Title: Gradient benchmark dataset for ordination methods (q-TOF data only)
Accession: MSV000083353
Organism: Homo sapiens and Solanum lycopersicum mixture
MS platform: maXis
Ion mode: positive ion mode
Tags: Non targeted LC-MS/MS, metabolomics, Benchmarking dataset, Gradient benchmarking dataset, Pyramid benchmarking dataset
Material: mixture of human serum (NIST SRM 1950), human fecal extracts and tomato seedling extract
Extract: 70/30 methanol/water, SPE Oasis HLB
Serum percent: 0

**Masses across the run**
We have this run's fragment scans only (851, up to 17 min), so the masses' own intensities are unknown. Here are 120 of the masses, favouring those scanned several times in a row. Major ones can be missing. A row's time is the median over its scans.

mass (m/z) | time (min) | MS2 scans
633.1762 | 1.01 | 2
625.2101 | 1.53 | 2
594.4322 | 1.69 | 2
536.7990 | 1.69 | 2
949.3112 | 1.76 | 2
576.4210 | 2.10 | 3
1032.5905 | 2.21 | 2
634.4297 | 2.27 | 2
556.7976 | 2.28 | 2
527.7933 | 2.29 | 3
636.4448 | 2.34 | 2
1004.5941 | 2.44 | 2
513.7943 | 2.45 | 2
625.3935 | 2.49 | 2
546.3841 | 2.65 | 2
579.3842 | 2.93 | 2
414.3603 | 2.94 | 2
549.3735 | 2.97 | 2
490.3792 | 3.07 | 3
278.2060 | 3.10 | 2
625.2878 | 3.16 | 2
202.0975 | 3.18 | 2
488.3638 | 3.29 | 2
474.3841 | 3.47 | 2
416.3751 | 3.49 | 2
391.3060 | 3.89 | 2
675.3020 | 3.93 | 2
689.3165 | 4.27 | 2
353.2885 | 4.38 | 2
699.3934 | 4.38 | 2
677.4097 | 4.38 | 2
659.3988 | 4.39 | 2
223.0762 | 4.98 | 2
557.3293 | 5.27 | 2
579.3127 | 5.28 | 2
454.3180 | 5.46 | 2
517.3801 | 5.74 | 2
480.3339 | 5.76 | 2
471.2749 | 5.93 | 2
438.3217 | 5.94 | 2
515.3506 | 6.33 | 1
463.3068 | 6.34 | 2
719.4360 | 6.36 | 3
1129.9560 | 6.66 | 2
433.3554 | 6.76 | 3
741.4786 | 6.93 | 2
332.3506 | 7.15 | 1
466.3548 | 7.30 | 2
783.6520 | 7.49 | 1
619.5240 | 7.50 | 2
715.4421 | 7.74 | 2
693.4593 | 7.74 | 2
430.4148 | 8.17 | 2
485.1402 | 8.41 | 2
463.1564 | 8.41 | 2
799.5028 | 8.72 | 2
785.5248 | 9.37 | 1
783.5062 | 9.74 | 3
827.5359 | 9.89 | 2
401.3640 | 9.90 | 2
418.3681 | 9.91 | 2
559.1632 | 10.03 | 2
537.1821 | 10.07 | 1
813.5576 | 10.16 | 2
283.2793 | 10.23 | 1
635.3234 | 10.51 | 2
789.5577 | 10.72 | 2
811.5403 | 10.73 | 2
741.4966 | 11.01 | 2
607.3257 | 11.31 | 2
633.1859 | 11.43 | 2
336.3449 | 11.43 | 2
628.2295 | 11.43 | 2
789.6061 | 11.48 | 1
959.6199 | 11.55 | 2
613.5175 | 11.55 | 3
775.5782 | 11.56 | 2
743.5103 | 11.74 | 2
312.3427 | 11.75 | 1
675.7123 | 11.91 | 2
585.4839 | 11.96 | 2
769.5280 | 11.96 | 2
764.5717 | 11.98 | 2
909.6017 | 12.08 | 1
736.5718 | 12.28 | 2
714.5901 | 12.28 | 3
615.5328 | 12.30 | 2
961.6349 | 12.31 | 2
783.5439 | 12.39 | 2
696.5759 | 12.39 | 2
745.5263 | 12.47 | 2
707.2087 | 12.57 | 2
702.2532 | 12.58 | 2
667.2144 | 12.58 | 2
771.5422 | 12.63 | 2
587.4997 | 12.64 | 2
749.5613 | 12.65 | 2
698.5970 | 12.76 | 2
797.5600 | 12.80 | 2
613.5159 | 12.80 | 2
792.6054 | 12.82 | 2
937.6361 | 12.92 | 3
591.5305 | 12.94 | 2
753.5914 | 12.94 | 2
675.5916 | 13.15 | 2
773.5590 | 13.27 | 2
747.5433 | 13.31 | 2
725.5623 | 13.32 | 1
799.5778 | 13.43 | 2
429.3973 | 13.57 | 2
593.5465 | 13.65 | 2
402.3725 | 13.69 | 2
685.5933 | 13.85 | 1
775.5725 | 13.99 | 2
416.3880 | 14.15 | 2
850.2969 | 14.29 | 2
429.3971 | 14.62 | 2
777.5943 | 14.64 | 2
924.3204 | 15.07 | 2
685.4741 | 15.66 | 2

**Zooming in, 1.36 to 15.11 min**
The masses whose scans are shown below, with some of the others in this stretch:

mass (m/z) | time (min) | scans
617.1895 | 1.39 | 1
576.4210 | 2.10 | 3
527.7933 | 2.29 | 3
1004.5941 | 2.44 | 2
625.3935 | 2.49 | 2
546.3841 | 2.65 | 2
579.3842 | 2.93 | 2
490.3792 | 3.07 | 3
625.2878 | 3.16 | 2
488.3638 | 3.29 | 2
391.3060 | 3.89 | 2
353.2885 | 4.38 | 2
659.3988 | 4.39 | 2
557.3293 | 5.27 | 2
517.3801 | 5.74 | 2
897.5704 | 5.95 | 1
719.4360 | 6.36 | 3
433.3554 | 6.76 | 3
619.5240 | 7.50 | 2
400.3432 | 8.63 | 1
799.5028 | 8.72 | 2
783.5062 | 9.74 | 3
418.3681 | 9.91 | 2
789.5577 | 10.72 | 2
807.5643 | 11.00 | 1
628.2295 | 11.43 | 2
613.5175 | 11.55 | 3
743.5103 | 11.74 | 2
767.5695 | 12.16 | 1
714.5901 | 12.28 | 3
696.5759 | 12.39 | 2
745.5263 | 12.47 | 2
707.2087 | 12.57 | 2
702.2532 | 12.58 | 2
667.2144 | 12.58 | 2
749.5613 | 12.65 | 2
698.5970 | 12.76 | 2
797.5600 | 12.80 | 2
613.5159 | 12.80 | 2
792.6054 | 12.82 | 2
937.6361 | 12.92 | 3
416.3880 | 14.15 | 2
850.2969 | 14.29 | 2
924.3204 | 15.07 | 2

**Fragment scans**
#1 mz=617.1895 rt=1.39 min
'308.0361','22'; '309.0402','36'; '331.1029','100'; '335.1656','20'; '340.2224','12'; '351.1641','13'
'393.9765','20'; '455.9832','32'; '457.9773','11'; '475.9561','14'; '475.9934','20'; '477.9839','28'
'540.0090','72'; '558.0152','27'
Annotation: Tentative composition C28H34NaO14+. A better scan would help confirm this.

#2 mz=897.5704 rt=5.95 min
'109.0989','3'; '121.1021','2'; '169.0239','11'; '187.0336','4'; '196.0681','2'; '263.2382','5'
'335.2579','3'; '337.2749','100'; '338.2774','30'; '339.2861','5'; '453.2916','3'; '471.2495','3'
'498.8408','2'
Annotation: Likely the lipid LPE O-16:1 (C21H44NO6P, [2M+Na]+). This ion alone may not settle the call. Confidence 0.71.
Annotated peaks: 263.2382 = C18H31O+

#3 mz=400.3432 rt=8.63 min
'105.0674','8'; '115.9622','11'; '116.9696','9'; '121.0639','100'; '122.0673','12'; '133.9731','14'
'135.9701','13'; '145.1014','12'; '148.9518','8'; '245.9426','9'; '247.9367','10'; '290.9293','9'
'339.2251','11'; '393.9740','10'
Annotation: Tentative composition C23H46NO4+. Confidence 0.57.
Annotated peaks: 145.1014 = C11H13+; 121.0639 = C8H9O+

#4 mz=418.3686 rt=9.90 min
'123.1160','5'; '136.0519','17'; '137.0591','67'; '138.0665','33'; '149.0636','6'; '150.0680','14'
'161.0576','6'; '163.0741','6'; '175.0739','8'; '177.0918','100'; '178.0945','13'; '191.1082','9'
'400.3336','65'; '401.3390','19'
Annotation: Tentative composition C27H48NO2+. Confidence 0.80.
Annotated peaks: 191.1082 = C12H15O2+; 177.0918 = C11H13O2+; 175.0739 = C11H11O2+; 163.0741 = C10H11O2+; 137.0591 = C8H9O2+; 123.1160 = C9H15+

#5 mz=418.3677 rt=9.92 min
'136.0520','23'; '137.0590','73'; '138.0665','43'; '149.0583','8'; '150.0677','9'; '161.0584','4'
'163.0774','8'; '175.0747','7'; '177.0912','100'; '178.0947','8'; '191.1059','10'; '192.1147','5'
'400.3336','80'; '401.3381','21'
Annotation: Tentative composition C27H48NO2+. A better scan would help confirm this. Confidence 0.78.
Annotated peaks: 191.1059 = C12H15O2+; 177.0912 = C11H13O2+; 175.0747 = C11H11O2+; 161.0584 = C10H9O2+; 149.0583 = C9H9O2+; 137.0590 = C8H9O2+

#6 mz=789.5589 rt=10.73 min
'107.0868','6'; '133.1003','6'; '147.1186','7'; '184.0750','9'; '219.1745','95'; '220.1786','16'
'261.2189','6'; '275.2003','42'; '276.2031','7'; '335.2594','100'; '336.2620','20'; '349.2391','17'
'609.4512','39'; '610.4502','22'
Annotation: Tentative composition C48H78NaO7+. This ion alone may not settle the call. Confidence 0.55.
Annotated peaks: 349.2391 = C21H33O4+; 219.1745 = C15H23O+; 147.1186 = C11H15+; 107.0868 = C8H11+

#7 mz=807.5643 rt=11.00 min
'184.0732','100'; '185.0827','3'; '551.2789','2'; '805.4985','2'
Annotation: Tentative composition C45H80N2O8P+. This ion alone may not settle the call. Confidence 0.56.
Annotated peaks: 184.0732 = C5H15NO4P+

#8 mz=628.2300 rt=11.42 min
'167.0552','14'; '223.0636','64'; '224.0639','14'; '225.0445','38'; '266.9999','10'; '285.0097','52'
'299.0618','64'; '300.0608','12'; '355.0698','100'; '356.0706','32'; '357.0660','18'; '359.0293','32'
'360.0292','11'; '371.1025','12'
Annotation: Reads as siloxane background ion. Confidence 0.95.

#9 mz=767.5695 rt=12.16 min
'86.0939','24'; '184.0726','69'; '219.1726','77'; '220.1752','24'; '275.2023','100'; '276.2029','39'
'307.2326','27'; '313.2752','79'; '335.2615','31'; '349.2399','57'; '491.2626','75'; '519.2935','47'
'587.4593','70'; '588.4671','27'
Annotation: Tentatively the lipid SM 38:5;O3 (C43H79N2O7P, [M+H]+). Confidence 0.54.
Annotated peaks: 275.2023 = C18H27O2+; 184.0726 = C5H15NO4P+

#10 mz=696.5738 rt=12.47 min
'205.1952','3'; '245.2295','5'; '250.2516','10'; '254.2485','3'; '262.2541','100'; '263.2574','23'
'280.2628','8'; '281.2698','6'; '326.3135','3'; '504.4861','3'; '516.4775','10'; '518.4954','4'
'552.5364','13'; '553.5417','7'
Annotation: Tentative composition C41H78NO7+. A better scan would help confirm this. Confidence 0.63.
Annotated peaks: 552.5364 = C35H70NO3+; 518.4954 = C34H64NO2+; 516.4775 = C34H62NO2+; 280.2628 = C18H34NO+; 262.2541 = C18H32N+; 250.2516 = C17H32N+

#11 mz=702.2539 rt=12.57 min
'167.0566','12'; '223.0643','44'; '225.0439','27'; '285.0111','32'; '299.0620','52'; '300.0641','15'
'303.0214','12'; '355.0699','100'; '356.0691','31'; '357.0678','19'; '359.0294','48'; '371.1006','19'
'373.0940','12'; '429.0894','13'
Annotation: Reads as siloxane background ion. Confidence 0.95.

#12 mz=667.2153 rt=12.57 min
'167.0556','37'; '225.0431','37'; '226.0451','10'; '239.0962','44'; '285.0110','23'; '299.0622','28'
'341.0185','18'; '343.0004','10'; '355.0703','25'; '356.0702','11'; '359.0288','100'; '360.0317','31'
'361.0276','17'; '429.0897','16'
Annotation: Reads as siloxane background ion. Confidence 0.95.

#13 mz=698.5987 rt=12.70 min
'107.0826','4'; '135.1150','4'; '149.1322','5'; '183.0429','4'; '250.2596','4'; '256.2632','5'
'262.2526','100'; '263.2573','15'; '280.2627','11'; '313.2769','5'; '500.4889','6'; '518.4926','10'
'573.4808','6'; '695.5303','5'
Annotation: Tentative composition C41H80NO7+. Confidence 0.72.
Annotated peaks: 518.4926 = C34H64NO2+; 280.2627 = C18H34NO+; 262.2526 = C18H32N+; 256.2632 = C16H34NO+; 149.1322 = C11H17+; 135.1150 = C10H15+

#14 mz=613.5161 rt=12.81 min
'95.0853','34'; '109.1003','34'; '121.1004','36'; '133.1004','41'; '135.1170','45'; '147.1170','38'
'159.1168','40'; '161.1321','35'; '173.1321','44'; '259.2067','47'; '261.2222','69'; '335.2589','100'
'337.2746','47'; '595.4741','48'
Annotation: Tentative composition C40H69O4+. Confidence 0.51.
Annotated peaks: 337.2746 = C21H37O3+; 335.2589 = C21H35O3+; 261.2222 = C18H29O+; 259.2067 = C18H27O+; 173.1321 = C13H17+; 161.1321 = C12H17+; 159.1168 = C12H15+; 147.1170 = C11H15+; 135.1170 = C10H15+; 133.1004 = C10H13+; 121.1004 = C9H13+; 109.1003 = C8H13+; 95.0853 = C7H11+

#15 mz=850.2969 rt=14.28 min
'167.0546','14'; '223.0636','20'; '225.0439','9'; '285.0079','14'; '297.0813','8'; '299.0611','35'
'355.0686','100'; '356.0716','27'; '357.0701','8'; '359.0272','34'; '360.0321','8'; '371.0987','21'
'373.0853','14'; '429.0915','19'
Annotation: Reads as siloxane background ion. Confidence 0.95.

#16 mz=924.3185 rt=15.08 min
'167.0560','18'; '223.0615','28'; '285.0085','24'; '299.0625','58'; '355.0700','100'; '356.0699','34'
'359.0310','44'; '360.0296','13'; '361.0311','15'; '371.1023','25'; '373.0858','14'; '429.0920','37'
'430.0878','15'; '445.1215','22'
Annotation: Reads as siloxane background ion. Confidence 0.95.

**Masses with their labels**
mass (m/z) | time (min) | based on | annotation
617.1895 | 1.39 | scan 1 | tentatively C28H34NaO14+
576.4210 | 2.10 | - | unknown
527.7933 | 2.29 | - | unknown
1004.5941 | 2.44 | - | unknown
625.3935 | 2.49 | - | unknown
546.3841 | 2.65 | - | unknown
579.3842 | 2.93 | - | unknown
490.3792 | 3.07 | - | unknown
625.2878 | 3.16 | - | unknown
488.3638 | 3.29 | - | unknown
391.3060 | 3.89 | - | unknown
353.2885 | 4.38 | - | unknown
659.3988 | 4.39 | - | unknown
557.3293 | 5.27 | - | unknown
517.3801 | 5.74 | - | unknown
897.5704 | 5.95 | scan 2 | likely LPE O-16:1, C21H44NO6P [2M+Na]+
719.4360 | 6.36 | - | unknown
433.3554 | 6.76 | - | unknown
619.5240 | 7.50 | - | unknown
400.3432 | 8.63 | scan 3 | tentatively C23H46NO4+
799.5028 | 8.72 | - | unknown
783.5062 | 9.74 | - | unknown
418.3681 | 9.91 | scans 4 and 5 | tentatively C27H48NO2+
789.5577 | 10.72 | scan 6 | tentatively C48H78NaO7+
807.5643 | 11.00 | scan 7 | tentatively C45H80N2O8P+
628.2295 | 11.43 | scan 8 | probably a siloxane background ion
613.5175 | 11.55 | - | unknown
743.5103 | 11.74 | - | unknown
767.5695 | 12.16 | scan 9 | tentatively SM 38:5;O3, C43H79N2O7P [M+H]+
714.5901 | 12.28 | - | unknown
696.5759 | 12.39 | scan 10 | tentatively C41H78NO7+
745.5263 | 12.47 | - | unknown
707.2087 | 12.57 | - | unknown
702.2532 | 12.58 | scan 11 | probably a siloxane background ion
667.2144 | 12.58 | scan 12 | probably a siloxane background ion
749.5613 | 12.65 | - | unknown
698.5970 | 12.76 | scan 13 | tentatively C41H80NO7+
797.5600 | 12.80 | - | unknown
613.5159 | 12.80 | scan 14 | tentatively C40H69O4+
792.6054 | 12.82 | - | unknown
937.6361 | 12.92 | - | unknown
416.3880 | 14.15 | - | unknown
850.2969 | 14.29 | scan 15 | probably a siloxane background ion
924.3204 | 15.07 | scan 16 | probably a siloxane background ion